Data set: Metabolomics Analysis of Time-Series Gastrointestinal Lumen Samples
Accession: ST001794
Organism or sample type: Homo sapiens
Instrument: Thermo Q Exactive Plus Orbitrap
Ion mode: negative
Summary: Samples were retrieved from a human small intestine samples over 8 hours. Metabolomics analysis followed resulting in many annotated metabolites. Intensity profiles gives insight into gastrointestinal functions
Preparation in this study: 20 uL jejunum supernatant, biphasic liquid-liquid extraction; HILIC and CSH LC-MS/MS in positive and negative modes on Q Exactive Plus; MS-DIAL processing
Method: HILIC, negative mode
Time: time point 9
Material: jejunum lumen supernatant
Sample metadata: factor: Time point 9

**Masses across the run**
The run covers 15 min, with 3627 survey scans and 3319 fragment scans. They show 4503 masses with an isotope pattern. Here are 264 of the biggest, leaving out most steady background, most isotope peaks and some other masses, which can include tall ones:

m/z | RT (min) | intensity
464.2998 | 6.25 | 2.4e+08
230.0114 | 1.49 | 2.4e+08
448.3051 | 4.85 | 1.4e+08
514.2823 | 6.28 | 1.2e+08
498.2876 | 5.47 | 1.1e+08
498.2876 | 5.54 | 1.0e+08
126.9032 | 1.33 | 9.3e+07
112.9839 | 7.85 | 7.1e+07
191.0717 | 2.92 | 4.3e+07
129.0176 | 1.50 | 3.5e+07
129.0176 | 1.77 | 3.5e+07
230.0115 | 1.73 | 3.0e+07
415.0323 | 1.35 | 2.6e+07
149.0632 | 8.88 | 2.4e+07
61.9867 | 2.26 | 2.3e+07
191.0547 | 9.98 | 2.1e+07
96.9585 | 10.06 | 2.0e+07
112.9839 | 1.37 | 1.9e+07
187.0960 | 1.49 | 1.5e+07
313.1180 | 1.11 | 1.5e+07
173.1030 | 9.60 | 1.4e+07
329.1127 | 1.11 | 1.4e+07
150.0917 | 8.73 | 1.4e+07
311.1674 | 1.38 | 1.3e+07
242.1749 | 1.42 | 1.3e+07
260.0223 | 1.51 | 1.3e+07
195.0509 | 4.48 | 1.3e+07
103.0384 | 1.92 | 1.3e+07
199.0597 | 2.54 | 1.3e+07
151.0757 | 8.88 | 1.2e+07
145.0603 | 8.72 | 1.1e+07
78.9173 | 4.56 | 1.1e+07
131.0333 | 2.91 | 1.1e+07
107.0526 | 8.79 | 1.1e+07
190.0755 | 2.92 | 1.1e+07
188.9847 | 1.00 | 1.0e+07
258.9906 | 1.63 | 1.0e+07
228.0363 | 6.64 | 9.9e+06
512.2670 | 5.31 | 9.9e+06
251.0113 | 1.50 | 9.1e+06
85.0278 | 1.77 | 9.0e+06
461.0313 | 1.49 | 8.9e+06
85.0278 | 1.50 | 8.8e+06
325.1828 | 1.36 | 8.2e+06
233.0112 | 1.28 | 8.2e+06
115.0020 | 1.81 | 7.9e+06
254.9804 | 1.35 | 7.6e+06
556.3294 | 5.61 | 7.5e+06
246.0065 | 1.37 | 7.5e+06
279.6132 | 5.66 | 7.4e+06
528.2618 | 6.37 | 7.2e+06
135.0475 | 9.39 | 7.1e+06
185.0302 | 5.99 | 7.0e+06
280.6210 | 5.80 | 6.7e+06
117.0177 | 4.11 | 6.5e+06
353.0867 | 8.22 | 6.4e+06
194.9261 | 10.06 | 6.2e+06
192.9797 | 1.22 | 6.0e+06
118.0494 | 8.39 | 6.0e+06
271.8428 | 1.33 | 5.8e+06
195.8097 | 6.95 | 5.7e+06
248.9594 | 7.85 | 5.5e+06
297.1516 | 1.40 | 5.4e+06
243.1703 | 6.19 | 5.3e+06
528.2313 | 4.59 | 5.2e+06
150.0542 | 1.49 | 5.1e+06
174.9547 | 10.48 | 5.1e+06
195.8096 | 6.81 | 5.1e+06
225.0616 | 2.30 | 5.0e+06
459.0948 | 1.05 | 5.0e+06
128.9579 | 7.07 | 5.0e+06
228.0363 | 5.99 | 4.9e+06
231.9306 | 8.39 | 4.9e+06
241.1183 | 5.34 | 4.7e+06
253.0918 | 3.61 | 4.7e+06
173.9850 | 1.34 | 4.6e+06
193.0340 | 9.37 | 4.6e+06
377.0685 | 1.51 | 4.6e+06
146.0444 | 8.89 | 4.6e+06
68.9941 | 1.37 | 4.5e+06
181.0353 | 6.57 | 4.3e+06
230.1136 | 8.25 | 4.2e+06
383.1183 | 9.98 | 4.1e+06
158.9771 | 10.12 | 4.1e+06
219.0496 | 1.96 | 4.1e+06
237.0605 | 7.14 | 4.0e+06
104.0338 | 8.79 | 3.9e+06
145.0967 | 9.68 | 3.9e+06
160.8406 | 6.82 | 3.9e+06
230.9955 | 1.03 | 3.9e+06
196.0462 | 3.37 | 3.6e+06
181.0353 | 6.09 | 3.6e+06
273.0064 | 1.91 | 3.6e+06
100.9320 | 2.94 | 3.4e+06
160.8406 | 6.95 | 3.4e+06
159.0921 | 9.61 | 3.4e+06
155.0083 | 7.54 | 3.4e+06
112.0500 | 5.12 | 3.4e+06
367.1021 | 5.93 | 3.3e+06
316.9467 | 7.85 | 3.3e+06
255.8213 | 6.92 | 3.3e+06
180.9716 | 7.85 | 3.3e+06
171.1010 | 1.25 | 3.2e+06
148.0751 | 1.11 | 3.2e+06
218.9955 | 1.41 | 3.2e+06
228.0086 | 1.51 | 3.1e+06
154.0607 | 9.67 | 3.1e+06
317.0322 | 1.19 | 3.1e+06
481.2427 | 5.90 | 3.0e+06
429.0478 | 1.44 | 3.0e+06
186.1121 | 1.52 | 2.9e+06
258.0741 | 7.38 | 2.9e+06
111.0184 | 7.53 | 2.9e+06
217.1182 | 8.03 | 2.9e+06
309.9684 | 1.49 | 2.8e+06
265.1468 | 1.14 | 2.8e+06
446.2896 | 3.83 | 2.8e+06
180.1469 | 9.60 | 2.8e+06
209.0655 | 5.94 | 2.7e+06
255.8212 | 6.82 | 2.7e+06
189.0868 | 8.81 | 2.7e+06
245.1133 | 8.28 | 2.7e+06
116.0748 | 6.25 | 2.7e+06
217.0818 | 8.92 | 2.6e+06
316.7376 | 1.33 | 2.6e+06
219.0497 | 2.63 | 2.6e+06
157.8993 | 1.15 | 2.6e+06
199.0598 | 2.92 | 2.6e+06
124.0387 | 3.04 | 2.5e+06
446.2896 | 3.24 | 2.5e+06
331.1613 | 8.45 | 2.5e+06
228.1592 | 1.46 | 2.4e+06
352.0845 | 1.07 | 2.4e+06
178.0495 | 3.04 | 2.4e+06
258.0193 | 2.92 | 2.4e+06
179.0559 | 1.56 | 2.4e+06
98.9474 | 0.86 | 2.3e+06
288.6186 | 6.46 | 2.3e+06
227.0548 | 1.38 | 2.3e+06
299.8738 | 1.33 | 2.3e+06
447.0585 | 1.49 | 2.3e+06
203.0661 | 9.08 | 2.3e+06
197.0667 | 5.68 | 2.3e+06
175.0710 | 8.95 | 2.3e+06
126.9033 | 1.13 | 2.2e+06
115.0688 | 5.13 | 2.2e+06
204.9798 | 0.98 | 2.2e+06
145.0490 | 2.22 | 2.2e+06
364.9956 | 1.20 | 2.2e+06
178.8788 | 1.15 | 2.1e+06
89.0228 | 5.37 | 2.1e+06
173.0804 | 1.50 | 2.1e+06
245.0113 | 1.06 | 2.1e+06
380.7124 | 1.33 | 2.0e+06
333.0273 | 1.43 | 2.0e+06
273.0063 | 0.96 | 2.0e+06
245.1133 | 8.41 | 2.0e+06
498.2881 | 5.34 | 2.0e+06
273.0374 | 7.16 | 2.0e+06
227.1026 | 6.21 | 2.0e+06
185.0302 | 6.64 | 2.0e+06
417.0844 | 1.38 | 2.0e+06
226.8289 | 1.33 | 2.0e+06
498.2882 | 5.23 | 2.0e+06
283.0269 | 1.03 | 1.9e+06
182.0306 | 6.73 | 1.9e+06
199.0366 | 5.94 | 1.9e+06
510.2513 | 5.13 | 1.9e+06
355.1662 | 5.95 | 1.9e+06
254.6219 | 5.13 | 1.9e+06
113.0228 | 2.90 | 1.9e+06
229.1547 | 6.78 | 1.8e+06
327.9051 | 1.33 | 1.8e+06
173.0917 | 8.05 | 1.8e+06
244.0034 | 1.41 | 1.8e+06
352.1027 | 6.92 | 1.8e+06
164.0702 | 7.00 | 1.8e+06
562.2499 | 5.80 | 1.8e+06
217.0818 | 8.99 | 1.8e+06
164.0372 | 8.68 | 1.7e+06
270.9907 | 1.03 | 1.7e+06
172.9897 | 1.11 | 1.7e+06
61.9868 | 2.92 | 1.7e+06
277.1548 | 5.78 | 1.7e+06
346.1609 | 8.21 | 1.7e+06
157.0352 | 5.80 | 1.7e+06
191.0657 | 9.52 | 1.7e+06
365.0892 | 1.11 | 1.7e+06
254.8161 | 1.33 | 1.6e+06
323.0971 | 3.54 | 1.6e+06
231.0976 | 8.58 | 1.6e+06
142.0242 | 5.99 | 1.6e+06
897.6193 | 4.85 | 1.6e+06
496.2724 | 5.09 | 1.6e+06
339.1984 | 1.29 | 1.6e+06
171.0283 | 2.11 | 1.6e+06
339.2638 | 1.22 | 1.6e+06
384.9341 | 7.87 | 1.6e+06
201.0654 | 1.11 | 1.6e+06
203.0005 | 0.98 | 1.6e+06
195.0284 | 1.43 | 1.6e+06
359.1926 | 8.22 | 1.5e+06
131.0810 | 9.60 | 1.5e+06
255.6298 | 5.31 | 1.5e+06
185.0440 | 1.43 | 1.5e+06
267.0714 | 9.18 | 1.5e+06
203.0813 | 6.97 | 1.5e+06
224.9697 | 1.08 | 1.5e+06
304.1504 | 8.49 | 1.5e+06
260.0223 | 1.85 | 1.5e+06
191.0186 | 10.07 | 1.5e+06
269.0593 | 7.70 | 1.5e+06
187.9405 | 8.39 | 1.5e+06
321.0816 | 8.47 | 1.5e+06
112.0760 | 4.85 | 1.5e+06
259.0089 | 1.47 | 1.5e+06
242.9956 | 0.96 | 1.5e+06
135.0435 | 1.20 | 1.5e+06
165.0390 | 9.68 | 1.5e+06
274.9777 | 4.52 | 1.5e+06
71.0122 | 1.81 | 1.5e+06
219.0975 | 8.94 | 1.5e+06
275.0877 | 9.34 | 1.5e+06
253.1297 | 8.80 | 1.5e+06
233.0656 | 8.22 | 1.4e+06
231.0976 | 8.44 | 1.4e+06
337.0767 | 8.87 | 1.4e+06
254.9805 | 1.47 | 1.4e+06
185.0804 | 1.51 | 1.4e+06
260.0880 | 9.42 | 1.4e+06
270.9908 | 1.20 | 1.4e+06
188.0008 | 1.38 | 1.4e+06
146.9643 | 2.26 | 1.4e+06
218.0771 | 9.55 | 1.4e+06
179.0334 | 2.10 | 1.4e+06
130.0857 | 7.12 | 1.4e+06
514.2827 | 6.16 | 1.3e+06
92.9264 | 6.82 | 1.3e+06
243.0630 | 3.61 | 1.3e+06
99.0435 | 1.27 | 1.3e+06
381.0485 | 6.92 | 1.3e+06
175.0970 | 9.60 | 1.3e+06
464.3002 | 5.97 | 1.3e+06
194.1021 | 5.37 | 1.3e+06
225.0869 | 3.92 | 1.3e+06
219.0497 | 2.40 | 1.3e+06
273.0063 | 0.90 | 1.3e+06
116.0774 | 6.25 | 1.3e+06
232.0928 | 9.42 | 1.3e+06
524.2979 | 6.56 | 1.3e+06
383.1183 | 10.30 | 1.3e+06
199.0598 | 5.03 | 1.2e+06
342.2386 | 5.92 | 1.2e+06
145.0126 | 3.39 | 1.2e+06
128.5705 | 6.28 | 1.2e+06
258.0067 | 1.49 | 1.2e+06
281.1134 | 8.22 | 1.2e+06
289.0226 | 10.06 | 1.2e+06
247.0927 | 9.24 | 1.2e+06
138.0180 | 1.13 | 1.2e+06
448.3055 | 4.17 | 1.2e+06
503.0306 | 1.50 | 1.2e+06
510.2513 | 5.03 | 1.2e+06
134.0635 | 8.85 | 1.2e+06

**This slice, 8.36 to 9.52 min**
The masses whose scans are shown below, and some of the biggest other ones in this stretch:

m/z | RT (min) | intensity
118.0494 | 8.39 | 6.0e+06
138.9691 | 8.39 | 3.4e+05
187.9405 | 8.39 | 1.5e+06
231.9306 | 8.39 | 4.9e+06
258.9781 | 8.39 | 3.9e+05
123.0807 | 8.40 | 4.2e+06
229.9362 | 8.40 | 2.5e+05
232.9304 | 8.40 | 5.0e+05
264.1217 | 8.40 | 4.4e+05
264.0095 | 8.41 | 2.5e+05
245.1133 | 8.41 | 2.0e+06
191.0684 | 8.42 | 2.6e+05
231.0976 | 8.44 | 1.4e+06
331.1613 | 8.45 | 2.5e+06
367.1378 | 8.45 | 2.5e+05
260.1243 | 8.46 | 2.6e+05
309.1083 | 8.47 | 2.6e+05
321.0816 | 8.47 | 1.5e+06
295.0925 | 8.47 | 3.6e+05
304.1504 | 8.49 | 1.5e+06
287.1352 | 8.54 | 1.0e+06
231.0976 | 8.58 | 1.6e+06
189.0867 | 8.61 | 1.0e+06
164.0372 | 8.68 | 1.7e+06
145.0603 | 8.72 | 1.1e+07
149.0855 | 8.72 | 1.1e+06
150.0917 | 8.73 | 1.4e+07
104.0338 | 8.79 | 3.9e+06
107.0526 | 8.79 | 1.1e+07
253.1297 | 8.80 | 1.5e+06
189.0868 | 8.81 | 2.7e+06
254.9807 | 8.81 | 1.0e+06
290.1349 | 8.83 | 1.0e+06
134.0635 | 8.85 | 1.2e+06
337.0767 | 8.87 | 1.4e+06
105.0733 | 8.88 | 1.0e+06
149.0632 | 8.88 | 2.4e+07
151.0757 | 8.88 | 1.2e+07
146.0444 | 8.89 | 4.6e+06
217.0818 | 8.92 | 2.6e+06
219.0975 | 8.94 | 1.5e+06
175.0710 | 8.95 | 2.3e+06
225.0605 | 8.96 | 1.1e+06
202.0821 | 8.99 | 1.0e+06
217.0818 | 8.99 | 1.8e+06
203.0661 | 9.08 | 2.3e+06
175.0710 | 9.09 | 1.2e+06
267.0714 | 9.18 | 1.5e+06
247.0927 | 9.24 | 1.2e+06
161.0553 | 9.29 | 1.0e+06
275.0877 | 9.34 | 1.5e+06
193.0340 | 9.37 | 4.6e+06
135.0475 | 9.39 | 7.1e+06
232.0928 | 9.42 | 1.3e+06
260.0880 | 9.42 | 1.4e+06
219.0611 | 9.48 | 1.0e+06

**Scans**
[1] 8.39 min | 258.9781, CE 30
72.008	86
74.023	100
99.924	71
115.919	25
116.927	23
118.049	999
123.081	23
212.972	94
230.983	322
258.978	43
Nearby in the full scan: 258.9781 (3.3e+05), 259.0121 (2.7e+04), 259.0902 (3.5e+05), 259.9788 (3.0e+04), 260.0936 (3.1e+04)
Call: By mass alone: 72.008 C2H2NO2-. Ranked ion formulas (unconfirmed): C4H8N2O7PS-, score 0.21. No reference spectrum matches. The spectrum may be mixed.

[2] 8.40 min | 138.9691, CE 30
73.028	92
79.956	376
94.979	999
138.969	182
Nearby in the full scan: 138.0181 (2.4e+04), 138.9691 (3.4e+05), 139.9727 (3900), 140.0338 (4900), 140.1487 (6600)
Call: Likely Sulfoacetic acid, O=C(O)CS(=O)(=O)O (C2H4O5S, [M-H]-). Confidence 0.79. Likely class: Organic sulfonic acids and derivatives.
Candidates for C2H4O5S [M-H]-, with the chance of each:
- 79% Sulfoacetic acid, O=C(O)CS(=O)(=O)O
- 21% something else
Fragment ions:
- 94.979 CH3O3S- (loss of CO2)
- 138.969 C2H3O5S- (precursor)

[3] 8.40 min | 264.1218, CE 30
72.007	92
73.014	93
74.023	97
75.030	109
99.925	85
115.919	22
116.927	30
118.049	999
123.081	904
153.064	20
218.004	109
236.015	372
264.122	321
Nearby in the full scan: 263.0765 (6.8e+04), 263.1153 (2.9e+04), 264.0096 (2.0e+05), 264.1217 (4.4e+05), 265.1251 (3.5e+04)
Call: By mass alone: 123.081 C8H11O-, 118.049 C4H8NO3-, 74.023 C2H4NO2-. No confident formula. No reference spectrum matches.

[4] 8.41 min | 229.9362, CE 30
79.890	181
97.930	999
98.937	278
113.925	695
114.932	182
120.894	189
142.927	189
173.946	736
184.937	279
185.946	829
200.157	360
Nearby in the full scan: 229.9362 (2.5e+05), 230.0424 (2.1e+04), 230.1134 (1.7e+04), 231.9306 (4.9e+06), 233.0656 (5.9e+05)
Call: Reads as inorganic or metal-containing ion. Confidence 0.80.

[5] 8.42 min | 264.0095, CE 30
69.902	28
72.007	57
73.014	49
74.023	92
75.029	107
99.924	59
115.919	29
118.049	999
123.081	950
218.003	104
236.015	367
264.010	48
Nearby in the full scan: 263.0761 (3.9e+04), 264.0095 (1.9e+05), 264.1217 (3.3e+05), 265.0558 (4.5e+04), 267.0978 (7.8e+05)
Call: Mass differences fit CO to 236.015. Ranked ion formulas (unconfirmed): C9H11ClNO4S-, score 0.52. If C9H11ClNO4S-: assigned ions: 236.015 C8H11ClNO3S-, 218.003 C8H9ClNO2S-, 123.081 C8H11O-, 118.049 C4H8NO3-, 74.023 C2H4NO2-, 72.007 C2H2NO2-. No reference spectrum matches. The spectrum may be mixed.

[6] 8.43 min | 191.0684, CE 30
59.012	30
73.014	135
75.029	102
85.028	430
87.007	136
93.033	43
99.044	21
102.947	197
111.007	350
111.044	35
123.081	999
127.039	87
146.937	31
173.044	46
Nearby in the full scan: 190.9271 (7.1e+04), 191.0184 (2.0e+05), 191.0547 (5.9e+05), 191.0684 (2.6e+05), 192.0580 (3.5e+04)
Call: Tentative composition C9H12NaO3-. This ion alone may not settle the call. Confidence 0.68. The spectrum may be mixed.
Fragment ions:
- 85.028 C4H5O2- (loss of C5H7NaO)
- 87.007 C3H3O3- (loss of C6H9Na)
- 93.033 C6H5O- (loss of C3H7NaO2)
- 111.007 C5H3O3- (loss of C4H9Na)
- 123.081 C8H11O- (loss of CHNaO2)
- 127.039 C6H7O3- (loss of C3H5Na)

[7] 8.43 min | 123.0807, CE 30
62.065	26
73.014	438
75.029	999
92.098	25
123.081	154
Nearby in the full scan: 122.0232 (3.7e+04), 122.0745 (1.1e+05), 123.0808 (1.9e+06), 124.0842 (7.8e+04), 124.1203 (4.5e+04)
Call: Tentative composition C8H11O-. A better scan would help confirm this. Much of the strong signal is not assigned to this ion.

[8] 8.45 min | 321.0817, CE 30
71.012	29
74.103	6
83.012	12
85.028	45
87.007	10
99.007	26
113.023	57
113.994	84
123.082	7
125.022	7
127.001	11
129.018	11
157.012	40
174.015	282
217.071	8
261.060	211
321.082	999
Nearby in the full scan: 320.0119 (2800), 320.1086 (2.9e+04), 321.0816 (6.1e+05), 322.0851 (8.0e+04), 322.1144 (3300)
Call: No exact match. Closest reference: ascorbyl glucoside, O=C1OC(C(O)CO)C(O)=C1OC1OC(CO)C(O)C(O)C1O ([M-H]- 337.0776), shifted by -15.9949 (-O). (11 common, 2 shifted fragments) Ion C12H17O10-, neutral C12H18O10. Probably one oxygen fewer (a deoxy form); the site is not known. The formula is firmer than the structure.
Fragment ions:
- 71.012 C3H3O2-
- 85.028 C4H5O2-
- 87.007 C3H3O3-
- 99.007 C4H3O3-
- 113.023 C5H5O3-
- 113.994 C4H2O4-•
- 127.001 C5H3O4- (loss of C7H14O6)
- 129.018 C5H5O4- (loss of C7H12O6)
- 157.012 C6H5O5- (loss of C6H12O5)
- 174.015 C6H6O6-•
- 217.071 C9H13O6- (loss of C3H4O4)
- 261.060 C10H13O8- (loss of C2H4O2)
- 321.082 C12H17O10- (precursor)

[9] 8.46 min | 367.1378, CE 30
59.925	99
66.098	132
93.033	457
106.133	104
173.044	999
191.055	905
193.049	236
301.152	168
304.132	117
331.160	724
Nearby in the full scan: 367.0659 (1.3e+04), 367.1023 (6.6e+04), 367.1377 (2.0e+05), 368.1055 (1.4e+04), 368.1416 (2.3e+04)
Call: Likely formula C13H24N4O6 ([M+Cl]-, ion C13H24ClN4O6-). Confidence 0.88. Likely class: Polypeptides. This ion alone may not settle the call.
Fragment ions:
- 93.033 C6H5O-
- 331.160 C13H23N4O6- (loss of HCl)

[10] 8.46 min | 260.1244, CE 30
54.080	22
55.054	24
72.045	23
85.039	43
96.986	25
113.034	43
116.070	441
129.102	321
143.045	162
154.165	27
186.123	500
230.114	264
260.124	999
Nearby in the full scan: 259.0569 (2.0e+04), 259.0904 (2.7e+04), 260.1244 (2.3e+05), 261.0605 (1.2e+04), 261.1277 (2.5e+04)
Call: The ion is C10H18N3O5-. Confidence 1.00.
Fragment ions:
- 55.054 C4H7-
- 72.045 C3H6NO- (loss of C7H12N2O4)
- 85.039 C3H5N2O- (loss of C7H13NO4)
- 113.034 C4H5N2O2- (loss of C6H13NO3)
- 116.070 C5H10NO2- (loss of C5H8N2O3)
- 129.102 C6H13N2O- (loss of C4H5NO4)
- 143.045 C5H7N2O3- (loss of C5H11NO2)
- 186.123 C8H16N3O2- (loss of C2H2O3)
- 230.114 C9H16N3O4- (loss of CH2O)
- 260.124 C10H18N3O5- (precursor)

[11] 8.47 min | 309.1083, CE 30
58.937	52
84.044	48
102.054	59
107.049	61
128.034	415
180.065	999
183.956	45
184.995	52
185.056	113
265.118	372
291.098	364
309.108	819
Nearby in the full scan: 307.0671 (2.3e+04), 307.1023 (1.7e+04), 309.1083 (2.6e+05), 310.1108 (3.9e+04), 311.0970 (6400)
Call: The ion is C14H17N2O6-. Confidence 1.00. Likely class: Carboxylic acids and derivatives.
Fragment ions:
- 84.044 C4H6NO-
- 102.054 C4H8NO2-
- 107.049 C7H7O-
- 128.034 C5H6NO3- (loss of C9H11NO3)
- 180.065 C9H10NO3- (loss of C5H7NO3)
- 185.056 C7H9N2O4- (loss of C7H8O2)
- 265.118 C13H17N2O4- (loss of CO2)
- 309.108 C14H17N2O6- (precursor)

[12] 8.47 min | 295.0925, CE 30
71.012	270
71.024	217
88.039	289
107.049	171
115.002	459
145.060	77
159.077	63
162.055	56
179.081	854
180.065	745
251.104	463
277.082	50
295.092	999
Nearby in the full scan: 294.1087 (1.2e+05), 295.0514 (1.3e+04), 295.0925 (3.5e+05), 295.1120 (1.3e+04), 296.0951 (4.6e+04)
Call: The ion is C13H15N2O6-. Confidence 1.00.
Fragment ions:
- 71.012 C3H3O2-
- 71.024 C2H3N2O-
- 88.039 C3H6NO2-
- 107.049 C7H7O- (loss of C6H8N2O5)
- 115.002 C4H3O4- (loss of C9H12N2O2)
- 145.060 C5H9N2O3- (loss of C8H6O3)
- 162.055 C9H8NO2- (loss of C4H7NO4)
- 179.081 C9H11N2O2- (loss of C4H4O4)
- 180.065 C9H10NO3- (loss of C4H5NO3)
- 277.082 C13H13N2O5- (loss of H2O)
- 295.092 C13H15N2O6- (precursor)

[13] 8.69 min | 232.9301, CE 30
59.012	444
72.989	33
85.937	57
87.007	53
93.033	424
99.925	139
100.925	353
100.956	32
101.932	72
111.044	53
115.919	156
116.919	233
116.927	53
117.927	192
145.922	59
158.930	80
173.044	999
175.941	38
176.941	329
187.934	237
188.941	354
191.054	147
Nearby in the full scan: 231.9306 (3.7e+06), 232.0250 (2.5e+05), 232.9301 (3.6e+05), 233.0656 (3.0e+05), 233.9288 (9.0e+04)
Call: Reads as inorganic or metal-containing ion. Confidence 0.80.

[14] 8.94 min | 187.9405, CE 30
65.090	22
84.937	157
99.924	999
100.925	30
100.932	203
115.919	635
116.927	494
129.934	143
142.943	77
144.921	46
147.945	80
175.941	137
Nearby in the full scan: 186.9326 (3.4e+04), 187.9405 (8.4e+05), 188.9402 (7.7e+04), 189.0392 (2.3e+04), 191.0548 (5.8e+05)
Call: Reads as inorganic or metal-containing ion. Confidence 0.80.

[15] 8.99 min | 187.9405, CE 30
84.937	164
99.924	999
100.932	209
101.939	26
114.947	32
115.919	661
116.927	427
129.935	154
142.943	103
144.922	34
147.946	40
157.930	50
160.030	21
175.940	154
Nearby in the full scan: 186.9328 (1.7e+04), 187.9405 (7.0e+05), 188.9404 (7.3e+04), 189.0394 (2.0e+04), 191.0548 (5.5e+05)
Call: Reads as inorganic or metal-containing ion. Confidence 0.80.

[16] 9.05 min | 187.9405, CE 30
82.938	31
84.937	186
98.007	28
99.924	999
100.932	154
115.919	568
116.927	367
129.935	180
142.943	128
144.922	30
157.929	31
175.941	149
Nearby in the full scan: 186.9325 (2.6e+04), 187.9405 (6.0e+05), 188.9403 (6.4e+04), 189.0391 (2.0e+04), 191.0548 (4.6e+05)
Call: Reads as inorganic or metal-containing ion. Confidence 0.80.

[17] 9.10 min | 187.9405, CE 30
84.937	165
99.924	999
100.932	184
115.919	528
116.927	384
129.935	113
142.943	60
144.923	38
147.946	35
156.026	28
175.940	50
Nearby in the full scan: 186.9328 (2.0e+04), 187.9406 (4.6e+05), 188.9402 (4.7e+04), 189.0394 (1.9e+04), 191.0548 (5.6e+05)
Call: Reads as inorganic or metal-containing ion. Confidence 0.80.

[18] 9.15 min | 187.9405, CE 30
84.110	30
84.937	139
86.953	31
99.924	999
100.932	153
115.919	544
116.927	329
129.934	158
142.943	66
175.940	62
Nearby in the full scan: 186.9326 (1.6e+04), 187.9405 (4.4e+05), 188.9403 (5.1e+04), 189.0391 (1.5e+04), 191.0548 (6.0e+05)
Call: Reads as inorganic or metal-containing ion. Confidence 0.80.

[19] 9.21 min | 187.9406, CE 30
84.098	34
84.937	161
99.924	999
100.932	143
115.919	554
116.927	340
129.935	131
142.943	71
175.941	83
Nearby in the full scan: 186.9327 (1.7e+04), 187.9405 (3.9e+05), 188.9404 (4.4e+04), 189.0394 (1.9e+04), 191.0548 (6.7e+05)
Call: Reads as inorganic or metal-containing ion. Confidence 0.80.

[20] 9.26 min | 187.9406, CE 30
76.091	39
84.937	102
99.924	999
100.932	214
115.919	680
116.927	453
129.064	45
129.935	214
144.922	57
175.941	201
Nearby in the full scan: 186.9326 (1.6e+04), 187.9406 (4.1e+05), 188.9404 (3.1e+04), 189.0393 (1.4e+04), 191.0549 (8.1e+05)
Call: Reads as inorganic or metal-containing ion. Confidence 0.80.

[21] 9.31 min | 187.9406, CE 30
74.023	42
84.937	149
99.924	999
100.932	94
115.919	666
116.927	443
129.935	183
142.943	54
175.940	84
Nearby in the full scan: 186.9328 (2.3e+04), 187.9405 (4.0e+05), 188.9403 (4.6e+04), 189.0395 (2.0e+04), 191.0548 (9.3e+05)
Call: Reads as inorganic or metal-containing ion. Confidence 0.80.

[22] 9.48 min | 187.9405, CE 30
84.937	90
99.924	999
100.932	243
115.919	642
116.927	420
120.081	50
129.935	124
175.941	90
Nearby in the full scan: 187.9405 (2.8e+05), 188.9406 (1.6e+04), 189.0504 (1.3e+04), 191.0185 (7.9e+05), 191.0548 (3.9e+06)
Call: Reads as inorganic or metal-containing ion. Confidence 0.80.

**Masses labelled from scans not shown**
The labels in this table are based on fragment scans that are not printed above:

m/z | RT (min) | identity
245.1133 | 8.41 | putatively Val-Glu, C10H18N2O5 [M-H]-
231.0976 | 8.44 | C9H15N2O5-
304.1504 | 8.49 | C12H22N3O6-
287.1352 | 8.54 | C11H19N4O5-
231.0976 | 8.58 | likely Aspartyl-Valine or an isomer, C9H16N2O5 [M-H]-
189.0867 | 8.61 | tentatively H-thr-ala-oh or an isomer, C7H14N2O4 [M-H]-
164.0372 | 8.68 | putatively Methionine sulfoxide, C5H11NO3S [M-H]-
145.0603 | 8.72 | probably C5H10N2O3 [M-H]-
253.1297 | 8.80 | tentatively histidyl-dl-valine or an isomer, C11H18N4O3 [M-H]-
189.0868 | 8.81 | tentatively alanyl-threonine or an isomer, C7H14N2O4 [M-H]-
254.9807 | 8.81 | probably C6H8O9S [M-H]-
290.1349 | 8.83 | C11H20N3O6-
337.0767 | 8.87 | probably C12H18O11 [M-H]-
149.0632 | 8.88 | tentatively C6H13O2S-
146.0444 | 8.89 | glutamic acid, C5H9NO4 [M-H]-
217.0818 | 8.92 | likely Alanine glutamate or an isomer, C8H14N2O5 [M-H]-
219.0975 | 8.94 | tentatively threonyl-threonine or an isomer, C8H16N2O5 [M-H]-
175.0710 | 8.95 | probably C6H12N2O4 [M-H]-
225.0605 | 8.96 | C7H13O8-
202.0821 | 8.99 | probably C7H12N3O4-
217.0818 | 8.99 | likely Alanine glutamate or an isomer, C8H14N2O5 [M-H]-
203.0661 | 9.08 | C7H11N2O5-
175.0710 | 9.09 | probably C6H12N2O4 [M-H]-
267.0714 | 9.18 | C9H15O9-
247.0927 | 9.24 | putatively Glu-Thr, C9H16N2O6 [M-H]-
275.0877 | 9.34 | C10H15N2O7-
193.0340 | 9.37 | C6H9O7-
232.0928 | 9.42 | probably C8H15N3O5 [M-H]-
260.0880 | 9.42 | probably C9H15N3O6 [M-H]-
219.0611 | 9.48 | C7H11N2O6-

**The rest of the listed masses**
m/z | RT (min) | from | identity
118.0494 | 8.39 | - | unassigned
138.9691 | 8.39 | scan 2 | likely Sulfoacetic acid, C2H4O5S [M-H]-
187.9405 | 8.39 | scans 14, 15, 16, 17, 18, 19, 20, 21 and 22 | probably an inorganic or metal-containing ion
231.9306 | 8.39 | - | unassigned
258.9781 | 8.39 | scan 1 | unassigned
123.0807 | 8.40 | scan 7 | tentatively C8H11O- (the spectrum may be mixed)
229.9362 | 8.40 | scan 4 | probably an inorganic or metal-containing ion
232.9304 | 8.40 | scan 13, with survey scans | probably an isotope peak of 231.9306
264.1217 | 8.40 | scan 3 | unassigned
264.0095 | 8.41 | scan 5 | unassigned
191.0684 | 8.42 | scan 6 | tentatively C9H12NaO3- (the spectrum may be mixed)
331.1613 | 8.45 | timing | probably [M-H]- of the molecule that gives 367.1378 (C13H24N4O6)
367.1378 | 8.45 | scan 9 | probably C13H24N4O6 [M+Cl]-
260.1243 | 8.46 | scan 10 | C10H18N3O5-
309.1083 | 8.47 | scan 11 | C14H17N2O6-
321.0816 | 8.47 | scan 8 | probably C12H18O10 [M-H]-
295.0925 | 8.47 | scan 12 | C13H15N2O6-
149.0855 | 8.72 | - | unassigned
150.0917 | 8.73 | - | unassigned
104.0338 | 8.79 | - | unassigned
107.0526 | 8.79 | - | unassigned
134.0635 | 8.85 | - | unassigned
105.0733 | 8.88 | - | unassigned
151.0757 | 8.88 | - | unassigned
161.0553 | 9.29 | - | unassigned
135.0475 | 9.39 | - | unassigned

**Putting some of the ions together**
- At 8.45 min, 2 masses probably come from one molecule, C13H24N4O6: 367.1378 [M+Cl]- and 331.1613 [M-H]-.